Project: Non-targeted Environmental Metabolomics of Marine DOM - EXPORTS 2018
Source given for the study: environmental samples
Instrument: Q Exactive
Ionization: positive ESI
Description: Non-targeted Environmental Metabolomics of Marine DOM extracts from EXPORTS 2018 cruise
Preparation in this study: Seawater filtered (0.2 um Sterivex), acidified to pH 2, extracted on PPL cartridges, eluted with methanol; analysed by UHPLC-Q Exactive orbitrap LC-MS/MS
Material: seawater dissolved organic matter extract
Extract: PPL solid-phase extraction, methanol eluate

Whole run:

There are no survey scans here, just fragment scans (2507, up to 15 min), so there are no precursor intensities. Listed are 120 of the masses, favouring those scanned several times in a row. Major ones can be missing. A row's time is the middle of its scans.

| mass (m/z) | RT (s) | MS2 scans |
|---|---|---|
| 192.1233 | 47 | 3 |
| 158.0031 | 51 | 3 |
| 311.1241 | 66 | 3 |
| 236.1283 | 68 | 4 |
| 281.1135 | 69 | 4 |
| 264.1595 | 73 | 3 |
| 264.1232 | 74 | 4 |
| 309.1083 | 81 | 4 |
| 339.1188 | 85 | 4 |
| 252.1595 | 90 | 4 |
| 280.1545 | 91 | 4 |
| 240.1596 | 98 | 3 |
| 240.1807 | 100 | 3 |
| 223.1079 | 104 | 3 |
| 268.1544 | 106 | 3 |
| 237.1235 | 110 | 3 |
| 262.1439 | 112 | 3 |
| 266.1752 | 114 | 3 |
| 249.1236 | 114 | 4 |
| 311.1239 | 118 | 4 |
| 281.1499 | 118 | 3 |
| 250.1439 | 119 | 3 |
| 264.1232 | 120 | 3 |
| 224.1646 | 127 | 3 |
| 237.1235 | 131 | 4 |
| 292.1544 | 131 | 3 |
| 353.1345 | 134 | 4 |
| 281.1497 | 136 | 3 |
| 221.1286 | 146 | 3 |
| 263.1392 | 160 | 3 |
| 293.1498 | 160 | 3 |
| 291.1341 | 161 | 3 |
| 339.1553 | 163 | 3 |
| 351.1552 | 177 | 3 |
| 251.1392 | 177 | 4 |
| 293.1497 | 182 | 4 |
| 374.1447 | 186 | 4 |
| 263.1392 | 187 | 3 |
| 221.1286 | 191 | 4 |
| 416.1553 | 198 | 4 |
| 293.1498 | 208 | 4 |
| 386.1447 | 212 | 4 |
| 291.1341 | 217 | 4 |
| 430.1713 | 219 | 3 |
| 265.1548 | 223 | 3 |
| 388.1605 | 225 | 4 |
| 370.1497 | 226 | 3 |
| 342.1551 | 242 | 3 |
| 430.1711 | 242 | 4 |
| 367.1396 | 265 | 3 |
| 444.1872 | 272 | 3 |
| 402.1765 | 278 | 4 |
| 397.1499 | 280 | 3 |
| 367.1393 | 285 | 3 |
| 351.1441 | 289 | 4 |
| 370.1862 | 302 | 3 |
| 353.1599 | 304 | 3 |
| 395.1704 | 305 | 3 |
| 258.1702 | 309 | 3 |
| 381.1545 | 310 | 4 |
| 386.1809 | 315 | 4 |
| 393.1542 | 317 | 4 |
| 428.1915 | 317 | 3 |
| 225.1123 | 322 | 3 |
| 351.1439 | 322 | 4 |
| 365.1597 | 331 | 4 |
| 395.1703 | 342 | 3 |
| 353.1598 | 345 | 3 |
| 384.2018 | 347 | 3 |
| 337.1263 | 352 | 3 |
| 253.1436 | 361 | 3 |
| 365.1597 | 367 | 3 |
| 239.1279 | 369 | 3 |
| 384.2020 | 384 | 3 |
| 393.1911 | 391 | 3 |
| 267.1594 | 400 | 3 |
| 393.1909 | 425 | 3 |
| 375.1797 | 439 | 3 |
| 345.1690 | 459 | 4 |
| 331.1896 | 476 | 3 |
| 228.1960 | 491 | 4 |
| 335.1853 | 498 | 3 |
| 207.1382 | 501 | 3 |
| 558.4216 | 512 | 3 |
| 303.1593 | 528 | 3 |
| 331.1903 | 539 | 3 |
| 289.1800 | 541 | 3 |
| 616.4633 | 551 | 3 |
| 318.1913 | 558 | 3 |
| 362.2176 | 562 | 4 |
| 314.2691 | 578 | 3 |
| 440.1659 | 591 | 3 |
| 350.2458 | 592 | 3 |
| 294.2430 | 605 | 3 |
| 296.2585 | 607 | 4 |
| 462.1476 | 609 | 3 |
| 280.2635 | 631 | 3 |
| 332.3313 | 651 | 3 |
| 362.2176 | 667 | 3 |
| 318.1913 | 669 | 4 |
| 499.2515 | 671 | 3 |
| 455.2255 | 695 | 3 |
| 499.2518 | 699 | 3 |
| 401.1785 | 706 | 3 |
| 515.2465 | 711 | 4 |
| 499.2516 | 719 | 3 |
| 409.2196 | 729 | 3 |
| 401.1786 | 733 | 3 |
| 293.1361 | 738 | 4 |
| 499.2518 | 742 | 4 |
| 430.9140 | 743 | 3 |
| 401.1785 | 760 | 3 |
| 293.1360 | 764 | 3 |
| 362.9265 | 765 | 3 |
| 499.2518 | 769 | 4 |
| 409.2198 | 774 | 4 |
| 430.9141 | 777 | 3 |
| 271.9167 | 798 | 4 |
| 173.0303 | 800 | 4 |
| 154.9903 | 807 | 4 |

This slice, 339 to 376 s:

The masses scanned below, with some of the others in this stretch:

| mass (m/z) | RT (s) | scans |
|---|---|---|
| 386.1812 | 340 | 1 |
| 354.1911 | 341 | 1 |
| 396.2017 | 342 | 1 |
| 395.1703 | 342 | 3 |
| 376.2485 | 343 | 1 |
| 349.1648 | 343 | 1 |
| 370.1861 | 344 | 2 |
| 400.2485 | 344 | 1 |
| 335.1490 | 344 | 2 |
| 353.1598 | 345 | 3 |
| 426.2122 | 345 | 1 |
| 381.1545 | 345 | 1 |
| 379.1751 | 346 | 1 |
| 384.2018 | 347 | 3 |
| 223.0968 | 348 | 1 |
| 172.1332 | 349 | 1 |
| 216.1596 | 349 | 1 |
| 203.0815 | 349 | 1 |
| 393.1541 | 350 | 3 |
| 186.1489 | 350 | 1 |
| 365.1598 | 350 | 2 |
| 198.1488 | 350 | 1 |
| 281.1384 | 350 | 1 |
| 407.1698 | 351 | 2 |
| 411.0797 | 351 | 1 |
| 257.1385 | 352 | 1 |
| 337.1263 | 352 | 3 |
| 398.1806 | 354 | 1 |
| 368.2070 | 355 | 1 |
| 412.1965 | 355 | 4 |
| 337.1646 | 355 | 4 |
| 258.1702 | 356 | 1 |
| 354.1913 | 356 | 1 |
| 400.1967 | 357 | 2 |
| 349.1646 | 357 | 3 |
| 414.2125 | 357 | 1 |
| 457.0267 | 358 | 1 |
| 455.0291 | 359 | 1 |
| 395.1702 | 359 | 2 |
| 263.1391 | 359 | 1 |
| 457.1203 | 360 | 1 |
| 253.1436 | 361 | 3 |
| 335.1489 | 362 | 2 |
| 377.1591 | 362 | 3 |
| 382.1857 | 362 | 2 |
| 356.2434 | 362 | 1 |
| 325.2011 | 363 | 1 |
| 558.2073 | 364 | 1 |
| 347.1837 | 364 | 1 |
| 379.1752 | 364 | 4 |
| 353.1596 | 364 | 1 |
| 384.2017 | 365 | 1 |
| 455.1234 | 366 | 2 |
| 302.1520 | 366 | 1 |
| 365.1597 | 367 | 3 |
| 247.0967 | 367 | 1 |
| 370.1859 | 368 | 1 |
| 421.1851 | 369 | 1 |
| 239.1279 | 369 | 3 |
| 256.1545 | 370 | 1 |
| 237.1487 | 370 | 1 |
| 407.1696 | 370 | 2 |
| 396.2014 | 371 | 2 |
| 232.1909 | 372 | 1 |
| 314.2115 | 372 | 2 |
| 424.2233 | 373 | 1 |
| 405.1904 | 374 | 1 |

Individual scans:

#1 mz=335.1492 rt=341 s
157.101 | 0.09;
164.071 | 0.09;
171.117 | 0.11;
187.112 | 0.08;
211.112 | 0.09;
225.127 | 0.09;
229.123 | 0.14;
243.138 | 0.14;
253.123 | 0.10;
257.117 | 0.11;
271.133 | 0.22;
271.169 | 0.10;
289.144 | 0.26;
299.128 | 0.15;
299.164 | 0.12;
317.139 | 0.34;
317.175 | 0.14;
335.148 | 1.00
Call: The ion is C18H23O6+. (p = 1.00).
Peak assignments:
  157.101: C12H13+
  171.117: C13H15+
  187.112: C13H15O+
  211.112: C15H15O+
  225.127: C16H17O+
  229.123: C15H17O2+
  243.138: C16H19O2+
  253.123: C17H17O2+
  257.117: C16H17O3+
  271.133: C17H19O3+
  289.144: C17H21O4+
  299.128: C18H19O4+
  317.139: C18H21O5+
  335.148: precursor

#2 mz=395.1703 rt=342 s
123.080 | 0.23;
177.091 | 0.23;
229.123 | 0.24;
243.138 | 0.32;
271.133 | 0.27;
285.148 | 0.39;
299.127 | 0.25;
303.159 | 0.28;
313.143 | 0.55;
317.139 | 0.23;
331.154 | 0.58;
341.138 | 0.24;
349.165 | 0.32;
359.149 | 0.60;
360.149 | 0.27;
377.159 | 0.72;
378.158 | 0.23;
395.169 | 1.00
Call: The ion is C20H27O8+. (p = 1.00).
Peak assignments:
  177.091: C11H13O2+
  229.123: C15H17O2+
  243.138: C16H19O2+
  271.133: C17H19O3+
  285.148: C18H21O3+
  299.127: C18H19O4+
  303.159: C18H23O4+
  313.143: C19H21O4+
  317.139: C18H21O5+
  331.154: C19H23O5+
  341.138: C20H21O5+
  349.165: C19H25O6+
  359.149: C20H23O6+
  377.159: C20H25O7+
  395.169: precursor

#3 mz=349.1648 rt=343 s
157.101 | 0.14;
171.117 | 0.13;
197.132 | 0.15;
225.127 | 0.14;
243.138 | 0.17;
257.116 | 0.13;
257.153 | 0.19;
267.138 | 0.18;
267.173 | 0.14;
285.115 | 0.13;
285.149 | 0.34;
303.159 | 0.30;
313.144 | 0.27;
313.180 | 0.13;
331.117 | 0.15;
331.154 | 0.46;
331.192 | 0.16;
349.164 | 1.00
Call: The ion is C19H25O6+. (p = 1.00).
Peak assignments:
  157.101: C12H13+
  171.117: C13H15+
  197.132: C15H17+
  225.127: C16H17O+
  243.138: C16H19O2+
  257.153: C17H21O2+
  267.138: C18H19O2+
  285.149: C18H21O3+
  303.159: C18H23O4+
  313.144: C19H21O4+
  331.154: C19H23O5+
  349.164: precursor

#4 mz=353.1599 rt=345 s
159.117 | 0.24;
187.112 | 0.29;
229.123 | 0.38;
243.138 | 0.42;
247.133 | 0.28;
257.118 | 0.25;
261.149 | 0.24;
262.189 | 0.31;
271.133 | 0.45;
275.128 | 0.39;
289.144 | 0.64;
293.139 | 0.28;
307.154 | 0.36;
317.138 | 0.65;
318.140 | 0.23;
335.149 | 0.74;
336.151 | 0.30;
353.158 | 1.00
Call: The ion is C18H25O7+. (p = 1.00).
Peak assignments:
  159.117: C12H15+
  187.112: C13H15O+
  229.123: C15H17O2+
  243.138: C16H19O2+
  247.133: C15H19O3+
  257.118: C16H17O3+
  261.149: C16H21O3+
  271.133: C17H19O3+
  275.128: C16H19O4+
  289.144: C17H21O4+
  293.139: C16H21O5+
  307.154: C17H23O5+
  317.138: C18H21O5+
  335.149: C18H23O6+
  353.158: precursor

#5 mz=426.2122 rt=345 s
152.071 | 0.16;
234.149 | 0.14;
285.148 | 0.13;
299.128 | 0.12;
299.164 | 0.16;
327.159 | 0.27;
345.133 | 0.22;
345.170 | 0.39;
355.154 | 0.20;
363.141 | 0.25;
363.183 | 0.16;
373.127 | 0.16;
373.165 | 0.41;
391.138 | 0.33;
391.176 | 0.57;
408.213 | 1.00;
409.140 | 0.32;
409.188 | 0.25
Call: C21H32NO8+; most likely C21H28O8 as [M+NH4]+. No structure assigned. (p = 0.86).
Peak assignments:
  152.071: C8H10NO2+
  234.149: C14H20NO2+
  285.148: C18H21O3+
  299.128: C18H19O4+
  299.164: C19H23O3+
  327.159: C20H23O4+
  345.133: C19H21O6+
  345.170: C20H25O5+
  355.154: C21H23O5+
  373.165: C21H25O6+
  391.176: C21H27O7+
  409.188: C21H29O8+

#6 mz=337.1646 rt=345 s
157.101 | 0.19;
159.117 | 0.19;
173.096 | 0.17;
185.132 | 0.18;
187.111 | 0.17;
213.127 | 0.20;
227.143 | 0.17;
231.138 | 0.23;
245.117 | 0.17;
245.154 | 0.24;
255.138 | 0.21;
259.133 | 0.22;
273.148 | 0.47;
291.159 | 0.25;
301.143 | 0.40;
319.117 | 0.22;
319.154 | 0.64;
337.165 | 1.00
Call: C18H25O6+; most likely C18H24O6 as [M+H]+. No structure assigned. (p = 0.95).
Peak assignments:
  157.101: C12H13+
  159.117: C12H15+
  173.096: C12H13O+
  185.132: C14H17+
  187.111: C13H15O+
  213.127: C15H17O+
  227.143: C16H19O+
  231.138: C15H19O2+
  245.117: C15H17O3+
  245.154: C16H21O2+
  255.138: C17H19O2+
  259.133: C16H19O3+
  273.148: C17H21O3+
  291.159: C17H23O4+
  301.143: C18H21O4+
  319.154: C18H23O5+
  337.165: precursor

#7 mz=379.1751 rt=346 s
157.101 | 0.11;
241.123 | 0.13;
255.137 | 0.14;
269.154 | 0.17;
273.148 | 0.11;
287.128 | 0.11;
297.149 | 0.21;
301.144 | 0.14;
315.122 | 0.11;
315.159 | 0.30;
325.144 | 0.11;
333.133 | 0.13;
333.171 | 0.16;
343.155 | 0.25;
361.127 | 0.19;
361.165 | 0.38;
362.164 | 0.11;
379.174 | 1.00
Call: C20H27O7+; most likely C20H26O7 as [M+H]+. No structure assigned. (p = 0.93).
Peak assignments:
  157.101: C12H13+
  241.123: C16H17O2+
  255.137: C17H19O2+
  269.154: C18H21O2+
  287.128: C17H19O4+
  297.149: C19H21O3+
  301.144: C18H21O4+
  315.122: C18H19O5+
  315.159: C19H23O4+
  325.144: C20H21O4+
  333.133: C18H21O6+
  333.171: C19H25O5+
  343.155: C20H23O5+
  361.165: C20H25O6+
  379.174: precursor

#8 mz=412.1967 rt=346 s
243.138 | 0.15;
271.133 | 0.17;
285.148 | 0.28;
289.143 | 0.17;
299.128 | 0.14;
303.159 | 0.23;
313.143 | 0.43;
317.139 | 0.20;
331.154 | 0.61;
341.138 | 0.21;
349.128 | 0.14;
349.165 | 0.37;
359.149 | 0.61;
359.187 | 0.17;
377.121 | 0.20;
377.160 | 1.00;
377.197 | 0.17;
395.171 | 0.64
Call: C20H30NO8+; most likely C20H26O8 as [M+NH4]+. No structure assigned. (p = 0.98).
Peak assignments:
  243.138: C16H19O2+
  271.133: C17H19O3+
  285.148: C18H21O3+
  289.143: C17H21O4+
  299.128: C18H19O4+
  303.159: C18H23O4+
  313.143: C19H21O4+
  317.139: C18H21O5+
  331.154: C19H23O5+
  341.138: C20H21O5+
  349.128: C18H21O7+
  349.165: C19H25O6+
  359.149: C20H23O6+
  377.160: C20H25O7+
  395.171: C20H27O8+

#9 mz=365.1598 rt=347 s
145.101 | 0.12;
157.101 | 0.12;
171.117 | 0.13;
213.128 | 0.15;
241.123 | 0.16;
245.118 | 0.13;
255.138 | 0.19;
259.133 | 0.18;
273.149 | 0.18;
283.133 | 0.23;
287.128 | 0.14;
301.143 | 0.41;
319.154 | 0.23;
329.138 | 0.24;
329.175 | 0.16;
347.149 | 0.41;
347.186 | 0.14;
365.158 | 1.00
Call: C19H25O7+; most likely C19H24O7 as [M+H]+. No structure assigned. (p = 0.89).
Peak assignments:
  145.101: C11H13+
  157.101: C12H13+
  171.117: C13H15+
  213.128: C15H17O+
  241.123: C16H17O2+
  245.118: C15H17O3+
  255.138: C17H19O2+
  259.133: C16H19O3+
  273.149: C17H21O3+
  283.133: C18H19O3+
  287.128: C17H19O4+
  301.143: C18H21O4+
  319.154: C18H23O5+
  329.138: C19H21O5+
  347.149: C19H23O6+
  365.158: precursor

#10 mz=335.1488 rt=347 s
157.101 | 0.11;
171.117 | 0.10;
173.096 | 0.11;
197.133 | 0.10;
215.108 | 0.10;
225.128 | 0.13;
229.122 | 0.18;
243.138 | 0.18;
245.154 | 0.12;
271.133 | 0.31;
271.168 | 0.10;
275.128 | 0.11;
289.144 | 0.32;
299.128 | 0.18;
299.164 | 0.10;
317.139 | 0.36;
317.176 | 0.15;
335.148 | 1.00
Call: The ion is C18H23O6+. (p = 1.00).
Peak assignments:
  157.101: C12H13+
  171.117: C13H15+
  173.096: C12H13O+
  197.133: C15H17+
  215.108: C14H15O2+
  225.128: C16H17O+
  229.122: C15H17O2+
  243.138: C16H19O2+
  245.154: C16H21O2+
  271.133: C17H19O3+
  275.128: C16H19O4+
  289.144: C17H21O4+
  299.128: C18H19O4+
  317.139: C18H21O5+
  335.148: precursor

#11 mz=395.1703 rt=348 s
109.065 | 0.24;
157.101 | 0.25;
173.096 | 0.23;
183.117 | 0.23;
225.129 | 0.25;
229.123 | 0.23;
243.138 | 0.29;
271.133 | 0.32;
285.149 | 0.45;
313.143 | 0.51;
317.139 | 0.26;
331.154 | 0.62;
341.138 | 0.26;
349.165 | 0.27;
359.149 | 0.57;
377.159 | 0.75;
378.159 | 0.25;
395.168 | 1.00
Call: The ion is C20H27O8+. (p = 1.00).
Peak assignments:
  109.065: C7H9O+
  157.101: C12H13+
  173.096: C12H13O+
  183.117: C14H15+
  229.123: C15H17O2+
  243.138: C16H19O2+
  271.133: C17H19O3+
  285.149: C18H21O3+
  313.143: C19H21O4+
  317.139: C18H21O5+
  331.154: C19H23O5+
  341.138: C20H21O5+
  349.165: C19H25O6+
  359.149: C20H23O6+
  377.159: C20H25O7+
  395.168: precursor

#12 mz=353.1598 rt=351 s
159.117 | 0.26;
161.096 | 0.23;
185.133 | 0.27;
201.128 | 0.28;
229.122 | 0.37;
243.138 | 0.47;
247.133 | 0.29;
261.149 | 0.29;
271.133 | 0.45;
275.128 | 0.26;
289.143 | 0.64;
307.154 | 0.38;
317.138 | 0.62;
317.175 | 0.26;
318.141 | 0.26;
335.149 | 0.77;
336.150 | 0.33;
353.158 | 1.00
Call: The ion is C18H25O7+. (p = 1.00).
Peak assignments:
  159.117: C12H15+
  161.096: C11H13O+
  185.133: C14H17+
  201.128: C14H17O+
  229.122: C15H17O2+
  243.138: C16H19O2+
  247.133: C15H19O3+
  261.149: C16H21O3+
  271.133: C17H19O3+
  275.128: C16H19O4+
  289.143: C17H21O4+
  307.154: C17H23O5+
  317.138: C18H21O5+
  335.149: C18H23O6+
  353.158: precursor

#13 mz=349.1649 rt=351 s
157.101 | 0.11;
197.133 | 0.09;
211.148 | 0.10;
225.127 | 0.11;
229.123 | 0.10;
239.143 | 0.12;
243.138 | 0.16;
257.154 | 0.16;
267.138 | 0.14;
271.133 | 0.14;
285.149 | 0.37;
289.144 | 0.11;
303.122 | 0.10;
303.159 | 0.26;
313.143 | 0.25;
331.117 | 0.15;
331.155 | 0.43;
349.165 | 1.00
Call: The ion is C19H25O6+. (p = 1.00).
Peak assignments:
  157.101: C12H13+
  197.133: C15H17+
  211.148: C16H19+
  225.127: C16H17O+
  229.123: C15H17O2+
  239.143: C17H19O+
  243.138: C16H19O2+
  257.154: C17H21O2+
  267.138: C18H19O2+
  271.133: C17H19O3+
  285.149: C18H21O3+
  289.144: C17H21O4+
  303.122: C17H19O5+
  303.159: C18H23O4+
  313.143: C19H21O4+
  331.155: C19H23O5+
  349.165: precursor

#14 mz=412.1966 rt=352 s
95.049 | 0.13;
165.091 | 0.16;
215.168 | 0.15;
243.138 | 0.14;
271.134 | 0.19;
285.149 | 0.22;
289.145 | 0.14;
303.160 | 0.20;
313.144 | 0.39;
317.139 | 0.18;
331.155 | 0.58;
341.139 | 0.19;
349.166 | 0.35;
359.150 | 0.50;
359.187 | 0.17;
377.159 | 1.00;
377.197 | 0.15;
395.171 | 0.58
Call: C20H30NO8+; most likely C20H26O8 as [M+NH4]+. No structure assigned. (p = 0.97).
Peak assignments:
  95.049: C6H7O+
  165.091: C10H13O2+
  215.168: C15H21N+•
  243.138: C16H19O2+
  271.134: C17H19O3+
  285.149: C18H21O3+
  289.145: C17H21O4+
  303.160: C18H23O4+
  313.144: C19H21O4+
  317.139: C18H21O5+
  331.155: C19H23O5+
  341.139: C20H21O5+
  349.166: C19H25O6+
  359.150: C20H23O6+
  377.159: C20H25O7+
  395.171: C20H27O8+

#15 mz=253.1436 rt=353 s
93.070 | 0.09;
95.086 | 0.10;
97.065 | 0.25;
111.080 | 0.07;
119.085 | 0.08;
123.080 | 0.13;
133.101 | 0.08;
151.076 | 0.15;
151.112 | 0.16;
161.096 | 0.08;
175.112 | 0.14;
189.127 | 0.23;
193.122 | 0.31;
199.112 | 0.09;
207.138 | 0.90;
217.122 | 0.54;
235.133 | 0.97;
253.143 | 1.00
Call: C14H21O4+; most likely C14H20O4 as [M+H]+. No structure assigned. (p = 0.98).
Peak assignments:
  93.070: C7H9+
  95.086: C7H11+
  97.065: C6H9O+
  111.080: C7H11O+
  119.085: C9H11+
  133.101: C10H13+
  151.076: C9H11O2+
  151.112: C10H15O+
  161.096: C11H13O+
  175.112: C12H15O+
  189.127: C13H17O+
  193.122: C12H17O2+
  199.112: C14H15O+
  207.138: C13H19O2+
  217.122: C14H17O2+
  235.133: C14H19O3+
  253.143: precursor

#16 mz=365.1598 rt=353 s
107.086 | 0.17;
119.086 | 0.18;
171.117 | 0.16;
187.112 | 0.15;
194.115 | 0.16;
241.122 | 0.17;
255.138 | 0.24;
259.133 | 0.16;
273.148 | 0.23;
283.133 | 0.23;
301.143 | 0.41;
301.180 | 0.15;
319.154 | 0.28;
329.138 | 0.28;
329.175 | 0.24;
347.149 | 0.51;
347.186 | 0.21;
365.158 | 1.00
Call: The ion is C19H25O7+. (p = 1.00).
Peak assignments:
  107.086: C8H11+
  119.086: C9H11+
  171.117: C13H15+
  187.112: C13H15O+
  241.122: C16H17O2+
  255.138: C17H19O2+
  259.133: C16H19O3+
  273.148: C17H21O3+
  283.133: C18H19O3+
  301.143: C18H21O4+
  319.154: C18H23O5+
  329.138: C19H21O5+
  347.149: C19H23O6+
  365.158: precursor

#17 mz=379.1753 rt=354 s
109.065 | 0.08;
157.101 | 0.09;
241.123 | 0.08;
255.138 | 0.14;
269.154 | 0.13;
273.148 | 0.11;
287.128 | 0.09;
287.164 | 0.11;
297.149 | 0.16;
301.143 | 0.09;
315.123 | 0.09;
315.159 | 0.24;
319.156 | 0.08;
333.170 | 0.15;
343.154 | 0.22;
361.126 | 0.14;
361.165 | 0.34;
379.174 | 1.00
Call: The ion is C20H27O7+. (p = 1.00).
Peak assignments:
  109.065: C7H9O+
  157.101: C12H13+
  241.123: C16H17O2+
  255.138: C17H19O2+
  269.154: C18H21O2+
  273.148: C17H21O3+
  287.128: C17H19O4+
  287.164: C18H23O3+
  297.149: C19H21O3+
  301.143: C18H21O4+
  315.123: C18H19O5+
  315.159: C19H23O4+
  333.170: C19H25O5+
  343.154: C20H23O5+
  361.165: C20H25O6+
  379.174: precursor

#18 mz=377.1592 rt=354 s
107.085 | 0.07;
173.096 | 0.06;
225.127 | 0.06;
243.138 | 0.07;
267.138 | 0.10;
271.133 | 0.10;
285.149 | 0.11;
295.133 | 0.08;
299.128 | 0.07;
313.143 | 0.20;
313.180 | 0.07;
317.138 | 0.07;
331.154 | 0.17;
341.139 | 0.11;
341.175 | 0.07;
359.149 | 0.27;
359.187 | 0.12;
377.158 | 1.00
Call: The ion is C20H25O7+. (p = 1.00).
Peak assignments:
  107.085: C8H11+
  173.096: C12H13O+
  225.127: C16H17O+
  243.138: C16H19O2+
  267.138: C18H19O2+
  271.133: C17H19O3+
  285.149: C18H21O3+
  295.133: C19H19O3+
  299.128: C18H19O4+
  313.143: C19H21O4+
  317.138: C18H21O5+
  331.154: C19H23O5+
  341.139: C20H21O5+
  359.149: C20H23O6+
  377.158: precursor

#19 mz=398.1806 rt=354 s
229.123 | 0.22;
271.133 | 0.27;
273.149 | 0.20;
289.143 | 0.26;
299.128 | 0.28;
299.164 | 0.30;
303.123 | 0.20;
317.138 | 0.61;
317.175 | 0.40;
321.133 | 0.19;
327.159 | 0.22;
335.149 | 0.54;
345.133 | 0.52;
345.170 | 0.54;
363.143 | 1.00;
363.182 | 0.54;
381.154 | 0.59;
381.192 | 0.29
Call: C19H28NO8+; most likely C19H24O8 as [M+NH4]+. No structure assigned. (p = 0.96).
Peak assignments:
  229.123: C15H17O2+
  271.133: C17H19O3+
  273.149: C17H21O3+
  289.143: C17H21O4+
  299.128: C18H19O4+
  303.123: C17H19O5+
  317.138: C18H21O5+
  321.133: C17H21O6+
  335.149: C18H23O6+
  345.133: C19H21O6+
  363.143: C19H23O7+
  381.154: C19H25O8+

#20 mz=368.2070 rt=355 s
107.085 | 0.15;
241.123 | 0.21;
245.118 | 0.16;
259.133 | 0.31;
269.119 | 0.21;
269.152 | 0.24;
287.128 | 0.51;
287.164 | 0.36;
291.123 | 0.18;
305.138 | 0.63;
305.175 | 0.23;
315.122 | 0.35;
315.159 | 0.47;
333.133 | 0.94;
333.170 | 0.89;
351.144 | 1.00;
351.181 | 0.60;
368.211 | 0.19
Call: C19H30NO6+; most likely C19H26O6 as [M+NH4]+. No structure assigned. (p = 0.96).
Peak assignments:
  107.085: C8H11+
  241.123: C16H17O2+
  259.133: C16H19O3+
  287.128: C17H19O4+
  287.164: C18H23O3+
  291.123: C16H19O5+
  305.138: C17H21O5+
  305.175: C18H25O4+
  315.159: C19H23O4+
  333.170: C19H25O5+
  351.181: C19H27O6+
  368.211: precursor

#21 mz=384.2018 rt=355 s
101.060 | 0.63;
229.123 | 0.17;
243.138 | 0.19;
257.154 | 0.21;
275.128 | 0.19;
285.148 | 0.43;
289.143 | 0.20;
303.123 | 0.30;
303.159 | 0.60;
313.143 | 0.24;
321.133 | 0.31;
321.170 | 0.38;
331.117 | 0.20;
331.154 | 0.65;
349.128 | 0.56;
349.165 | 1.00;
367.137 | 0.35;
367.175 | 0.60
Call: C19H30NO7+; most likely C19H26O7 as [M+NH4]+. No structure assigned. (p = 0.96).
Peak assignments:
  101.060: C5H9O2+
  243.138: C16H19O2+
  257.154: C17H21O2+
  275.128: C16H19O4+
  285.148: C18H21O3+
  289.143: C17H21O4+
  303.123: C17H19O5+
  303.159: C18H23O4+
  313.143: C19H21O4+
  321.133: C17H21O6+
  321.170: C18H25O5+
  331.154: C19H23O5+
  349.165: C19H25O6+
  367.175: C19H27O7+

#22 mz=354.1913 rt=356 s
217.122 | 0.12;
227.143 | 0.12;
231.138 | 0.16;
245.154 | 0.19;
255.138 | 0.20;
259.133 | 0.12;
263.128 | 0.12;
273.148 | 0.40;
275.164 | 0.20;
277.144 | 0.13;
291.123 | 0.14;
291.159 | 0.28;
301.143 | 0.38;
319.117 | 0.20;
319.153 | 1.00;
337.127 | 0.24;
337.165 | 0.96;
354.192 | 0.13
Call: C18H28NO6+; most likely C18H24O6 as [M+NH4]+. No structure assigned. (p = 0.99).
Peak assignments:
  217.122: C14H17O2+
  227.143: C16H19O+
  231.138: C15H19O2+
  245.154: C16H21O2+
  255.138: C17H19O2+
  259.133: C16H19O3+
  263.128: C15H19O4+
  273.148: C17H21O3+
  275.164: C17H23O3+
  277.144: C16H21O4+
  291.123: C16H19O5+
  291.159: C17H23O4+
  301.143: C18H21O4+
  319.153: C18H23O5+
  337.165: C18H25O6+
  354.192: precursor

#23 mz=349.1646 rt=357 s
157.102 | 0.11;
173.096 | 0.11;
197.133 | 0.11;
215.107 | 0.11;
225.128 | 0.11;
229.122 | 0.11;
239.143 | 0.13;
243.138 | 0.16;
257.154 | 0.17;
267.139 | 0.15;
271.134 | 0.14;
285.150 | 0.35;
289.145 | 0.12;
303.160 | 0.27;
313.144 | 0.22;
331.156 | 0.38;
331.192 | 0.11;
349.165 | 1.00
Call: The ion is C19H25O6+. (p = 1.00).
Peak assignments:
  157.102: C12H13+
  173.096: C12H13O+
  197.133: C15H17+
  215.107: C14H15O2+
  225.128: C16H17O+
  229.122: C15H17O2+
  239.143: C17H19O+
  243.138: C16H19O2+
  257.154: C17H21O2+
  267.139: C18H19O2+
  285.150: C18H21O3+
  303.160: C18H23O4+
  313.144: C19H21O4+
  331.156: C19H23O5+
  349.165: precursor

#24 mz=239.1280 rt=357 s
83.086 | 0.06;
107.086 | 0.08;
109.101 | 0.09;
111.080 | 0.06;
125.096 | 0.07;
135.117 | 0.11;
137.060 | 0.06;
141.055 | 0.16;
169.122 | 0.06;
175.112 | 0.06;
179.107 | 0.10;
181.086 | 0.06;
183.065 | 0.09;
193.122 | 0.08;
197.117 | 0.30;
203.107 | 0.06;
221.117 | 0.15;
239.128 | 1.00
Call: C13H19O4+; most likely C13H18O4 as [M+H]+. No structure assigned. (p = 0.92).
Peak assignments:
  83.086: C6H11+
  107.086: C8H11+
  109.101: C8H13+
  111.080: C7H11O+
  125.096: C8H13O+
  135.117: C10H15+
  137.060: C8H9O2+
  141.055: C7H9O3+
  169.122: C10H17O2+
  175.112: C12H15O+
  179.107: C11H15O2+
  181.086: C10H13O3+
  183.065: C9H11O4+
  193.122: C12H17O2+
  197.117: C11H17O3+
  203.107: C13H15O2+
  221.117: C13H17O3+
  239.128: precursor

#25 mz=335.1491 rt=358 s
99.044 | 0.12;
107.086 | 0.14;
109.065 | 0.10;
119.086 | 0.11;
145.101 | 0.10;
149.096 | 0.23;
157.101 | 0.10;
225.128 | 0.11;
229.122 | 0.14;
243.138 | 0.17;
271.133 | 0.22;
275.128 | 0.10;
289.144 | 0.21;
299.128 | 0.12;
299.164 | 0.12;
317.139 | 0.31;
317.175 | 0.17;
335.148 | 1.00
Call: The ion is C18H23O6+. (p = 1.00).
Peak assignments:
  99.044: C5H7O2+
  107.086: C8H11+
  109.065: C7H9O+
  119.086: C9H11+
  145.101: C11H13+
  149.096: C10H13O+
  157.101: C12H13+
  225.128: C16H17O+
  229.122: C15H17O2+
  243.138: C16H19O2+
  271.133: C17H19O3+
  275.128: C16H19O4+
  289.144: C17H21O4+
  299.128: C18H19O4+
  317.139: C18H21O5+
  335.148: precursor

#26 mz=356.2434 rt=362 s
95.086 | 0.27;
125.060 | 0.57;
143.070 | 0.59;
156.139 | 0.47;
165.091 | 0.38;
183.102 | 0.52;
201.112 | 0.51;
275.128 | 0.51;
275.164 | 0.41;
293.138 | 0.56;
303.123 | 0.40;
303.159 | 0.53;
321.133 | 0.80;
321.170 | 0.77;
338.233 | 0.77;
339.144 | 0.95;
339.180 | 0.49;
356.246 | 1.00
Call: The ion is C19H34NO5+. (p = 0.99).
Peak assignments:
  95.086: C7H11+
  125.060: C7H9O2+
  143.070: C7H11O3+
  156.139: C9H18NO+
  165.091: C10H13O2+
  183.102: C10H15O3+
  201.112: C10H17O4+
  275.164: C17H23O3+
  338.233: C19H32NO4+
  356.246: precursor

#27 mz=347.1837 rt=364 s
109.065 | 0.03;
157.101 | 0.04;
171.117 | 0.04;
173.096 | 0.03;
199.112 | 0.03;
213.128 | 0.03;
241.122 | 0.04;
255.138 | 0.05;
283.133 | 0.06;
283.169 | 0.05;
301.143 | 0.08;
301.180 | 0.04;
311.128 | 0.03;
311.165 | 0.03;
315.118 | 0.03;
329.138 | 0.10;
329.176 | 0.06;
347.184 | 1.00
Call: The ion is C20H27O5+. (p = 1.00).
Peak assignments:
  109.065: C7H9O+
  157.101: C12H13+
  171.117: C13H15+
  173.096: C12H13O+
  199.112: C14H15O+
  213.128: C15H17O+
  241.122: C16H17O2+
  255.138: C17H19O2+
  283.133: C18H19O3+
  283.169: C19H23O2+
  301.143: C18H21O4+
  301.180: C19H25O3+
  311.165: C20H23O3+
  329.176: C20H25O4+
  347.184: precursor

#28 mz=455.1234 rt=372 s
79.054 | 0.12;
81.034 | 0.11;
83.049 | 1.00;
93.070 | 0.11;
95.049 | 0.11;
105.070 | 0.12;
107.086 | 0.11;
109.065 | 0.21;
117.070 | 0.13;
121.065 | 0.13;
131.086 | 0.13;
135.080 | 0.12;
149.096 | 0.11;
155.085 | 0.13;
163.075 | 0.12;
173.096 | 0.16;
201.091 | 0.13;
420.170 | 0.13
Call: Fragments with one fitting formula: 155.085 C12H11+, 149.096 C10H13O+, 135.080 C9H11O+, 131.086 C10H11+, 121.065 C8H9O+, 117.070 C9H9+, 109.065 C7H9O+, 107.086 C8H11+, 105.070 C8H9+, 95.049 C6H7O+, 93.070 C7H9+, 83.049 C5H7O+, 81.034 C5H5O+, 79.054 C6H7+. Candidate ion formulas, none certain: C26H19N2O6+ 0.31.

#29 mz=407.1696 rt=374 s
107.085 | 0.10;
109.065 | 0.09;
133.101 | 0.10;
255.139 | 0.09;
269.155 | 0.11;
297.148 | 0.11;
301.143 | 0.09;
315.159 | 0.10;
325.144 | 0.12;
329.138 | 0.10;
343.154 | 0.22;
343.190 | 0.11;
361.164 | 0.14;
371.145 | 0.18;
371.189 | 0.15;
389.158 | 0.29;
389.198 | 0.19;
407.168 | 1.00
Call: Neutral losses: H2O to 389.158, CH2O2 to 361.164, CH2O2 + H2O to 343.154. Fragments with one fitting formula: 133.101 C10H13+, 109.065 C7H9O+, 107.085 C8H11+.

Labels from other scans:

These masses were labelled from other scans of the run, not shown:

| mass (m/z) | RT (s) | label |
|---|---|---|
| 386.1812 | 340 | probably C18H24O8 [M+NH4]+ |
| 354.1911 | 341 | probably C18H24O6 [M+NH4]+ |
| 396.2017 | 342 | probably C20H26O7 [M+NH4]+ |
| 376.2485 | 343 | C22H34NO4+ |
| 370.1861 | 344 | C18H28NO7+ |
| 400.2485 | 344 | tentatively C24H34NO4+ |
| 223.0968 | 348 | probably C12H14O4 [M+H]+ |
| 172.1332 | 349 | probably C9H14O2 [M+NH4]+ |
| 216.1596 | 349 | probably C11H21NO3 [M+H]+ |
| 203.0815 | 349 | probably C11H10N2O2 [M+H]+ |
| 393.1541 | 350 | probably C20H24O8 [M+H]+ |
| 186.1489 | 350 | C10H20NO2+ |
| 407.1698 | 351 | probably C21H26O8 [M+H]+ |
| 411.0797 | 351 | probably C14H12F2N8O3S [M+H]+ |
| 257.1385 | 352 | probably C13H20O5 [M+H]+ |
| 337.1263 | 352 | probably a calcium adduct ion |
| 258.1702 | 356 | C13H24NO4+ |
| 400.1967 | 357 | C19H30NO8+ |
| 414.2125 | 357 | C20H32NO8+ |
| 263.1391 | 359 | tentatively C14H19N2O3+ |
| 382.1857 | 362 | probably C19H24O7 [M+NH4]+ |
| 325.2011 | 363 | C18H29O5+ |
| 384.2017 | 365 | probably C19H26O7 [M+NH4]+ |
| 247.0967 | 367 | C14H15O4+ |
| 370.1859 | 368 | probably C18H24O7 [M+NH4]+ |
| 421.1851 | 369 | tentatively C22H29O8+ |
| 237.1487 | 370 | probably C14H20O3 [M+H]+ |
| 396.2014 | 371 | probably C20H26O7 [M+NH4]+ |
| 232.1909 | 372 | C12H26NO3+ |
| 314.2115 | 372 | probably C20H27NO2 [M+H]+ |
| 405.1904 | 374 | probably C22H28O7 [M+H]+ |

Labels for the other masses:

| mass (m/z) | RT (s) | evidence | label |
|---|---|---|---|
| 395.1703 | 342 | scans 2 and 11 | C20H27O8+ |
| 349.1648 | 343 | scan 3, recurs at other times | C19H25O6+ (perhaps background, or a peak's tail) |
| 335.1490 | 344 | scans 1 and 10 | C18H23O6+ |
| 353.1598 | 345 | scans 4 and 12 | C18H25O7+ |
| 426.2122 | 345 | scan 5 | probably C21H28O8 [M+NH4]+ |
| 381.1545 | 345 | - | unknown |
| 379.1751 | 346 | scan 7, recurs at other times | probably C20H26O7 [M+H]+ (perhaps background, or a peak's tail) |
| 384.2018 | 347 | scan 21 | probably C19H26O7 [M+NH4]+ |
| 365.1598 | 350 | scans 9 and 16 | probably C19H24O7 [M+H]+ |
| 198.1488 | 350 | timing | probably [M+H-H2O]+ of the molecule that gives 216.1596 (C11H21NO3) |
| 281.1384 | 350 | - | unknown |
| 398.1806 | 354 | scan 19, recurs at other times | probably C19H24O8 [M+NH4]+ (perhaps background, or a peak's tail) |
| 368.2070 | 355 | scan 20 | probably C19H26O6 [M+NH4]+ |
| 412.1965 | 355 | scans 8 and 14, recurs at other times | probably C20H26O8 [M+NH4]+ (perhaps background, or a peak's tail) |
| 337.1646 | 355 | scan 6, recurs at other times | probably C18H24O6 [M+H]+ (perhaps background, or a peak's tail) |
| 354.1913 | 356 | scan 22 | probably C18H24O6 [M+NH4]+ |
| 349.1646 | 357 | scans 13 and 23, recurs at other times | C19H25O6+ (perhaps background, or a peak's tail) |
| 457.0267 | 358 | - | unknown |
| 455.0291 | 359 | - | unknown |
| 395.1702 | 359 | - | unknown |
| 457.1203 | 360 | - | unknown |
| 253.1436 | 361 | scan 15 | probably C14H20O4 [M+H]+ |
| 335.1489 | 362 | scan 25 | C18H23O6+ |
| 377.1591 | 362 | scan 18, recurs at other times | C20H25O7+ (perhaps background, or a peak's tail) |
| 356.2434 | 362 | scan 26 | C19H34NO5+ |
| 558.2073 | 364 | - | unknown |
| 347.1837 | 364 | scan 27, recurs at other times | C20H27O5+ (perhaps background, or a peak's tail) |
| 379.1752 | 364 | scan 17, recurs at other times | C20H27O7+ (perhaps background, or a peak's tail) |
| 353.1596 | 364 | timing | probably [M+H]+ of the molecule that gives 370.1859 (C18H24O7) |
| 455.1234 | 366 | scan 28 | unknown |
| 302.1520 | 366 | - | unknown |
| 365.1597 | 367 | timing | probably [M+H]+ of the molecule that gives 382.1857 (C19H24O7) |
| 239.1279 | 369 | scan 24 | probably C13H18O4 [M+H]+ |
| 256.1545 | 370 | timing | probably [M+NH4]+ of the molecule that gives 239.1279 (C13H18O4) |
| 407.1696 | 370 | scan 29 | unknown |
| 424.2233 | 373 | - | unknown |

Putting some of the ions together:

- At 349 s, 2 masses probably come from one molecule, C11H21NO3: 216.1596 [M+H]+ and 198.1488 [M+H-H2O]+.
- At 362 s, 2 masses probably come from one molecule, C19H24O7: 382.1857 [M+NH4]+ and 365.1597 [M+H]+.
- At 368 s, 2 masses probably come from one molecule, C18H24O7: 370.1859 [M+NH4]+ and 353.1596 [M+H]+.
- At 369 s, 2 masses probably come from one molecule, C13H18O4: 239.1279 [M+H]+ and 256.1545 [M+NH4]+.